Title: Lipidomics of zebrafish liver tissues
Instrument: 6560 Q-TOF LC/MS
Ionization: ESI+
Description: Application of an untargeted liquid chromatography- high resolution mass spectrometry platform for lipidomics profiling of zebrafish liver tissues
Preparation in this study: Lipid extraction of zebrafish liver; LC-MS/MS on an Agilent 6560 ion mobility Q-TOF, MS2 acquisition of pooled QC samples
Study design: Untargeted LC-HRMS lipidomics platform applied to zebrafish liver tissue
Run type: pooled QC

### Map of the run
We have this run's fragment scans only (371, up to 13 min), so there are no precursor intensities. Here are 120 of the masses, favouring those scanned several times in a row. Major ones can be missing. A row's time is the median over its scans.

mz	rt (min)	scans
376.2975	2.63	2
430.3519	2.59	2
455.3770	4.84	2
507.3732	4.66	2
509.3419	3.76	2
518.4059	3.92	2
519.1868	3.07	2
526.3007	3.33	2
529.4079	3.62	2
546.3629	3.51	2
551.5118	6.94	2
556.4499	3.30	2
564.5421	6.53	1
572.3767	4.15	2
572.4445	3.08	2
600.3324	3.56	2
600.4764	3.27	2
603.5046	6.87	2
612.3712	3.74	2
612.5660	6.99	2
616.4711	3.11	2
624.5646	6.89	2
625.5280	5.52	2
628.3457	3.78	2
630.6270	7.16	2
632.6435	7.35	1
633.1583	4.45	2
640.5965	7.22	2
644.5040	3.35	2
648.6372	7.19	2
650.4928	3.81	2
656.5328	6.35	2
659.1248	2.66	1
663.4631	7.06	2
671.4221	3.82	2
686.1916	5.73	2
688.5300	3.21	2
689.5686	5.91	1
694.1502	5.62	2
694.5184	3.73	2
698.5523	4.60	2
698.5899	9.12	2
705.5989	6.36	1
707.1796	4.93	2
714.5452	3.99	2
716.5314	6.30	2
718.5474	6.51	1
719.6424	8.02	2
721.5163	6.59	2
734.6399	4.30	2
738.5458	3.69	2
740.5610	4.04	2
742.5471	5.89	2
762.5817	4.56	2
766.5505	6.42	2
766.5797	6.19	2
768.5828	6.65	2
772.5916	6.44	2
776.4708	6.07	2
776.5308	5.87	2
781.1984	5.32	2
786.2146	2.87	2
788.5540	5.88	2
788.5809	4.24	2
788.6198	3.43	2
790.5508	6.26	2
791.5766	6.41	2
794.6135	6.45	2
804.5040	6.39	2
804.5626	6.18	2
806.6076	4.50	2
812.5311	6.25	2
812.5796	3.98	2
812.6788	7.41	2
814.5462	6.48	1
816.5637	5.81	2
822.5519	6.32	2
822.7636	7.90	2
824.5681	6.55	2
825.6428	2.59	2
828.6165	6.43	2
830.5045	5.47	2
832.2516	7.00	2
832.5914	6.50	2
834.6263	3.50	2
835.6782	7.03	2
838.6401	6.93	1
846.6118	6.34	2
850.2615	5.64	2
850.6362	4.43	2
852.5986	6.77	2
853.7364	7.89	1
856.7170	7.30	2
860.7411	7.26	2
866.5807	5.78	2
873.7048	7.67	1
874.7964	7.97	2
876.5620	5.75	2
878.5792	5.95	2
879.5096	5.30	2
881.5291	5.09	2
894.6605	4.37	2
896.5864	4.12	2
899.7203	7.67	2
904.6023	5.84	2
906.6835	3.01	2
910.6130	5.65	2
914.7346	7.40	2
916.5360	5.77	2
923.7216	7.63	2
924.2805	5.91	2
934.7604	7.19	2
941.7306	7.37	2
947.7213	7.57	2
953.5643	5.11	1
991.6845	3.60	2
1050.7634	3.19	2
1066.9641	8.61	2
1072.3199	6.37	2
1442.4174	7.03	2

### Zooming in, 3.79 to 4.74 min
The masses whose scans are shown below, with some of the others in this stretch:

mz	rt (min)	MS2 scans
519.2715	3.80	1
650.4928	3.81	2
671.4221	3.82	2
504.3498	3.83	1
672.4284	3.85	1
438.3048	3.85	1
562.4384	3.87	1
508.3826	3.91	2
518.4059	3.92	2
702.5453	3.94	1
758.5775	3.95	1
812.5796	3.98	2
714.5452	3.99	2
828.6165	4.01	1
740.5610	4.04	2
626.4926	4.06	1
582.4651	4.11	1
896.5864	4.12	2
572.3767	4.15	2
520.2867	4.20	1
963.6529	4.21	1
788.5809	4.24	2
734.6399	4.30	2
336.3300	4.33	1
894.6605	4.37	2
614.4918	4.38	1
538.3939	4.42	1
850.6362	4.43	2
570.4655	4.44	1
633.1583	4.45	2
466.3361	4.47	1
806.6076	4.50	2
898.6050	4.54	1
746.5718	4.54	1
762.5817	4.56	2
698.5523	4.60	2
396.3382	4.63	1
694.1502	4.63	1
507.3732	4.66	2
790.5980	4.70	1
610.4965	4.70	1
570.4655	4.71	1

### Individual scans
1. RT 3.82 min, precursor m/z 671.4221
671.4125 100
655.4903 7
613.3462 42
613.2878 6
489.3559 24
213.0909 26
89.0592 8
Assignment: Ion formula probably C34H64KO10+. This ion alone may not settle the call.

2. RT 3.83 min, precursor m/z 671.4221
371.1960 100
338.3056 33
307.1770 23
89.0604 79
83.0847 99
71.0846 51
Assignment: Ion formula probably C34H64KO10+. This ion alone may not settle the call.
Annotated peaks:
  71.0846: C5H11+
  83.0847: C6H11+

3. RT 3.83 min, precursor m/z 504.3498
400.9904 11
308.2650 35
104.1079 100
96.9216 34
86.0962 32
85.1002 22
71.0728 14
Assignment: Ion formula probably C26H51NO6P+. Likely class: Glycerophospholipids.
Annotated peaks:
  85.1002: C6H13+
  86.0962: C5H12N+
  104.1079: C5H14NO+

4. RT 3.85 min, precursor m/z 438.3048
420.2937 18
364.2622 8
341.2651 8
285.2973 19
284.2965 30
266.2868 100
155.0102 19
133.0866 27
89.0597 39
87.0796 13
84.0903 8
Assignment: Small ions: 133.0866 C6H13O3+, 89.0597 C4H9O2+. Often a marker: 133.0866 (polyethylene glycol unit), 89.0597 (polyethylene glycol unit); isomers are possible.

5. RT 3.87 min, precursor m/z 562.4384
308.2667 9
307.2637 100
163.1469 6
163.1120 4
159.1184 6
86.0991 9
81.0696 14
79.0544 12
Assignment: Tentatively CCCCCC=CCC=CCCCCCCCC(=O)OCCOCCOCCOCCOCCOCCO or a related isomer (C30H56O8, [M+NH4]+). Likely class: Fatty Acyls.
Annotated peaks:
  79.0544: C6H7+
  81.0696: C6H9+
  163.1120: C11H15O+
  163.1469: C12H19+
  307.2637: C20H35O2+

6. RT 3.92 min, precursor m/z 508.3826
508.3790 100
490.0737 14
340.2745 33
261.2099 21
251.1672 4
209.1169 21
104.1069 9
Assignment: Formula candidates: C33H50NO3+ 0.55. Top candidate: [M+H]+ of C33H49NO3. If C33H50NO3+: peaks explained: 209.1169 C12H17O3+, 104.1069 C5H14NO+.

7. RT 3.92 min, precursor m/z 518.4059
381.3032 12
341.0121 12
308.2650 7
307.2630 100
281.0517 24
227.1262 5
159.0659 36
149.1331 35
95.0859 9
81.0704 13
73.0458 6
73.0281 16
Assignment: Small ions: 149.1331 C11H17+, 95.0859 C7H11+, 81.0704 C6H9+, 73.0281 C3H5O2+.

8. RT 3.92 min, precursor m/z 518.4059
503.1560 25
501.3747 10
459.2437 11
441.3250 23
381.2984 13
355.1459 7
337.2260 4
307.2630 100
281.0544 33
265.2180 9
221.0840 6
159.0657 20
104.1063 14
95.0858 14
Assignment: Small ions: 104.1063 C5H14NO+, 95.0858 C7H11+.

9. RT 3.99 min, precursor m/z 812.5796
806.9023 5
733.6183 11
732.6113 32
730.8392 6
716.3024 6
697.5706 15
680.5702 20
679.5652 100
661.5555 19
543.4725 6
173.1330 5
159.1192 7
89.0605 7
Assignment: Small ions: 173.1330 C13H17+, 89.0605 C4H9O2+.

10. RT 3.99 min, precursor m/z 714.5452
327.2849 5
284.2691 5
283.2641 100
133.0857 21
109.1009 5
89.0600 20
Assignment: [M+NH4]+ of C36H72O12; probably CCCCCCCCCCCCCCCC(=O)OCCOCCOCCOCCOCCOCCOCCOCCOCCOCCO or a near isomer. Likely class: Fatty Acyls.
Annotated peaks:
  89.0600: C4H9O2+
  109.1009: C8H13+
  133.0857: C6H13O3+
  283.2641: C18H35O2+

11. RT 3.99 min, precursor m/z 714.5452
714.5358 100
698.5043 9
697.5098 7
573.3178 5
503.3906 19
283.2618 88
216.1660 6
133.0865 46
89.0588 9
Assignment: Tentatively CCCCCCCCCCCCCCCC(=O)OCCOCCOCCOCCOCCOCCOCCOCCOCCOCCO or a related isomer (C36H72O12, [M+NH4]+). Likely class: Fatty Acyls.
Annotated peaks:
  89.0588: C4H9O2+
  133.0865: C6H13O3+
  283.2618: C18H35O2+
  697.5098: C36H73O12+ loss of NH3
  698.5043: C35H72NO12+ loss of CH4
  714.5358: C36H76NO12+ precursor

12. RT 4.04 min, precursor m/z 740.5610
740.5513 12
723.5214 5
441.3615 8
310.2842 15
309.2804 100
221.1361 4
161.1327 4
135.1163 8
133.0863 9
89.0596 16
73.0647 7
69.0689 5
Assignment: Ion C38H78NO12+, likely [M+NH4]+ of C38H74O12; structure open. Likely class: Fatty Acyls.
Annotated peaks:
  69.0689: C5H9+
  73.0647: C4H9O+
  89.0596: C4H9O2+
  133.0863: C6H13O3+
  135.1163: C10H15+
  161.1327: C12H17+
  309.2804: C20H37O2+
  723.5214: C38H75O12+ loss of NH3
  740.5513: C38H78NO12+ precursor
Candidates for C38H74O12 [M+NH4]+, with the chance of each:
  CCCCCCCCC=CCCCCCCCC(=O)OCCOCCOCCOCCOCCOCCOCCOCCOCCOCCO (in silico), p=0.22
  none of these, p=0.78

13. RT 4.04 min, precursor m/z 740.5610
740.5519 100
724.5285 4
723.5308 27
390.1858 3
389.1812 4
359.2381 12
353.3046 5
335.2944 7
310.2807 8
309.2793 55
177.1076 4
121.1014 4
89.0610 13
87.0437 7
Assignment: Ion C38H78NO12+, likely [M+NH4]+ of C38H74O12; structure open.
Annotated peaks:
  87.0437: C4H7O2+
  121.1014: C9H13+
  309.2793: C20H37O2+
  335.2944: C22H39O2+
  353.3046: C22H41O3+
  359.2381: C26H31O+
  389.1812: C18H29O9+
  740.5519: C38H78NO12+ precursor
Candidates for C38H74O12 [M+NH4]+, with the chance of each:
  CCCCCCCCC=CCCCCCCCC(=O)OCCOCCOCCOCCOCCOCCOCCOCCOCCOCCO (in silico), p=0.22
  none of these, p=0.78

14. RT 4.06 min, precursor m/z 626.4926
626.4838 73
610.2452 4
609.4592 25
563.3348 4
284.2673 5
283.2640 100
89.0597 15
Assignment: [M+NH4]+ of C32H64O10; probably CCCCCCCCCCCCCCCC(=O)OCCOCCOCCOCCOCCOCCOCCOCCO or a near isomer. Likely class: Fatty Acyls.
Annotated peaks:
  89.0597: C4H9O2+
  283.2640: C18H35O2+
  609.4592: C32H65O10+ loss of NH3
  626.4838: C32H68NO10+ precursor

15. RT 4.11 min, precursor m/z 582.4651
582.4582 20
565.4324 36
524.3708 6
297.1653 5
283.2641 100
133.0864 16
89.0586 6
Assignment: [M+NH4]+ of C30H60O9; probably CCCCCCCCCCCCCCCC(=O)OCCOCCOCCOCCOCCOCCOCCO or a near isomer. Likely class: Fatty Acyls.
Annotated peaks:
  89.0586: C4H9O2+
  133.0864: C6H13O3+
  283.2641: C18H35O2+
  565.4324: C30H61O9+ loss of NH3
  582.4582: C30H64NO9+ precursor

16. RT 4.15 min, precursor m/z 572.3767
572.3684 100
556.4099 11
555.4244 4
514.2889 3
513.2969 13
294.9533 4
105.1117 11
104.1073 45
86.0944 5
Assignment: Tentatively the lipid LPC 22:4 (C30H54NO7P, [M+H]+).
Annotated peaks:
  104.1073: C5H14NO+
  513.2969: C27H46O7P+ loss of C3H9N
  514.2889: C26H45NO7P+ loss of C4H10
  572.3684: C30H55NO7P+ precursor

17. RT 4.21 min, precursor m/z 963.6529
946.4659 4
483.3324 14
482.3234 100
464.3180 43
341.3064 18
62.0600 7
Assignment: The ion is C46H97N2O14P2+. Likely class: Glycerophospholipids.
Annotated peaks:
  62.0600: C2H8NO+

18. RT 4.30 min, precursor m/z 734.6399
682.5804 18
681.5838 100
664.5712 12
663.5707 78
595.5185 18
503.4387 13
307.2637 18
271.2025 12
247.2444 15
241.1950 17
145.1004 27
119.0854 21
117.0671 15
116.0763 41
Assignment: Small ions: 145.1004 C11H13+, 119.0854 C9H11+.

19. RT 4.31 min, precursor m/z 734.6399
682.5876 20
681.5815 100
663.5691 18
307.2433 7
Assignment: Ion formula probably C45H84NO6+.
Annotated peaks:
  307.2433: C23H31+
  663.5691: C45H75O3+
  681.5815: C45H77O4+ loss of 2 H2O + NH3

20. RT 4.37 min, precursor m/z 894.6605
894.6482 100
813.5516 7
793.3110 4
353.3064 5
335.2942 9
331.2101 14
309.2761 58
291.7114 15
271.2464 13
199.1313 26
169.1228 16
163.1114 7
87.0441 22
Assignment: Small ions: 169.1228 C10H17O2+, 87.0441 C4H7O2+.

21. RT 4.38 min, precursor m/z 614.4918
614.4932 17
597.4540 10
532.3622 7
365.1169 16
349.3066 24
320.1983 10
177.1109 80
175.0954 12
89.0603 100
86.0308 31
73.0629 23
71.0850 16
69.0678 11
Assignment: Small ions: 89.0603 C4H9O2+, 71.0850 C5H11+. Often a marker: 89.0603 (polyethylene glycol unit); isomers are possible.

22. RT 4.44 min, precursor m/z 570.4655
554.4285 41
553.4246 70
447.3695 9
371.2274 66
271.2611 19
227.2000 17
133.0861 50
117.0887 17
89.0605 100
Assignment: The ion is C29H64NO9+. Likely class: Organooxygen compounds.
Annotated peaks:
  89.0605: C4H9O2+
  133.0861: C6H13O3+
  227.2000: C14H27O2+
  271.2611: C17H35O2+
  371.2274: C16H35O9+ loss of C13H29N
  554.4285: C28H60NO9+ loss of CH4

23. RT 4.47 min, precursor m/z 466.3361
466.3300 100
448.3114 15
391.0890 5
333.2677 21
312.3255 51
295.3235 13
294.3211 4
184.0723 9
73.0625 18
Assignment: Ion formula probably C23H49NO6P+. This spectrum alone may not be enough to confirm it.
Annotated peaks:
  184.0723: C5H15NO4P+
  312.3255: C20H42NO+ loss of C3H7O5P
  333.2677: C21H35NO2+•
  466.3300: C23H49NO6P+ precursor

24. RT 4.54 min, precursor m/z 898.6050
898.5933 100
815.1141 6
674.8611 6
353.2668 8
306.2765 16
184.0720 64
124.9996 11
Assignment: Ion C52H85NO9P+, likely [M+H]+ of C52H84NO9P; structure open.
Annotated peaks:
  124.9996: C2H6O4P+
  184.0720: C5H15NO4P+
  353.2668: C21H37O4+
  898.5933: C52H85NO9P+ precursor

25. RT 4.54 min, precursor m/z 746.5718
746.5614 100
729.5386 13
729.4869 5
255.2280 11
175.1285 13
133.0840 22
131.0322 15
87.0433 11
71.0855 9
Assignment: Losses from the precursor: NH3 to 729.5386. Small ions: 87.0433 C4H7O2+, 71.0855 C5H11+.

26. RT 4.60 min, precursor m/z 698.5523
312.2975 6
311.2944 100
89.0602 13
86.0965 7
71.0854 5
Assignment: [M+NH4]+ of C36H72O11; probably CCCCCCCCCCCCCCCCCC(=O)OCCOCCOCCOCCOCCOCCOCCOCCOCCO or a near isomer. Likely class: Fatty Acyls.
Annotated peaks:
  71.0854: C5H11+
  89.0602: C4H9O2+
  311.2944: C20H39O2+

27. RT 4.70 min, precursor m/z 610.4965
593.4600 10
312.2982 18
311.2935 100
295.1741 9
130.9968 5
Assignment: Tentatively CCCCCCCCCCCCCCCCCC(=O)OCCOCCOCCOCCOCCOCCOCCO or a related isomer (C32H64O9, [M+NH4]+). Likely class: Fatty Acyls.
Annotated peaks:
  130.9968: C4H3O5+
  295.1741: C13H27O7+
  311.2935: C20H39O2+
  593.4600: C32H65O9+ loss of NH3

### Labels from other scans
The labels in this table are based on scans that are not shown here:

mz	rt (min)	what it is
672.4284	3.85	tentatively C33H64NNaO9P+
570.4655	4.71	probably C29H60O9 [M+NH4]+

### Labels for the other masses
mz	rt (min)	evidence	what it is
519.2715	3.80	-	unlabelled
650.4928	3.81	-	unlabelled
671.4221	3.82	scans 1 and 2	tentatively C34H64KO10+
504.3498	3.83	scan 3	tentatively C26H51NO6P+
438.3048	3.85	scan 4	unlabelled
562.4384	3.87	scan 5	tentatively CCCCCC=CCC=CCCCCCCCC(=O)OCCOCCOCCOCCOCCOCCO or an isomer, C30H56O8 [M+NH4]+, usually a lab contaminant
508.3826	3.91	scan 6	unlabelled
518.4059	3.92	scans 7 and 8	unlabelled
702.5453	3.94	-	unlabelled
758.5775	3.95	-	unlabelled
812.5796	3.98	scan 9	unlabelled
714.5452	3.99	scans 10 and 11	likely CCCCCCCCCCCCCCCC(=O)OCCOCCOCCOCCOCCOCCOCCOCCOCCOCCO or an isomer, C36H72O12 [M+NH4]+, usually a lab contaminant
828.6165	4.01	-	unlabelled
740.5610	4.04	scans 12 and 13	probably C38H74O12 [M+NH4]+
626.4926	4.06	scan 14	likely CCCCCCCCCCCCCCCC(=O)OCCOCCOCCOCCOCCOCCOCCOCCO or an isomer, C32H64O10 [M+NH4]+, usually a lab contaminant
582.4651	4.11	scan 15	likely CCCCCCCCCCCCCCCC(=O)OCCOCCOCCOCCOCCOCCOCCO or an isomer, C30H60O9 [M+NH4]+, usually a lab contaminant
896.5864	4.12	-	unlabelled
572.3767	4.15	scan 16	tentatively LPC 22:4, C30H54NO7P [M+H]+
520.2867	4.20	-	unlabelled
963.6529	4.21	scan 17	C46H97N2O14P2+
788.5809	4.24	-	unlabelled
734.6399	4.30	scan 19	tentatively C45H84NO6+
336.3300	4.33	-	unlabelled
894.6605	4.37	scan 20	unlabelled
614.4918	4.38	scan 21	unlabelled
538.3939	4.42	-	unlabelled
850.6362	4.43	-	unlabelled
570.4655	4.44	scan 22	C29H64NO9+
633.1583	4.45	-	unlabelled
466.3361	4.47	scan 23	tentatively C23H49NO6P+
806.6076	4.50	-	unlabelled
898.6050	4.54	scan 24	probably C52H84NO9P [M+H]+
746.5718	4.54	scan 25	unlabelled
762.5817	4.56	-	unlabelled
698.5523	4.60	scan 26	likely CCCCCCCCCCCCCCCCCC(=O)OCCOCCOCCOCCOCCOCCOCCOCCOCCO or an isomer, C36H72O11 [M+NH4]+, usually a lab contaminant
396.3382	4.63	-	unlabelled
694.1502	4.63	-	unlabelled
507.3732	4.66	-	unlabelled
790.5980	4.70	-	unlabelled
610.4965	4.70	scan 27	tentatively CCCCCCCCCCCCCCCCCC(=O)OCCOCCOCCOCCOCCOCCOCCO or an isomer, C32H64O9 [M+NH4]+, usually a lab contaminant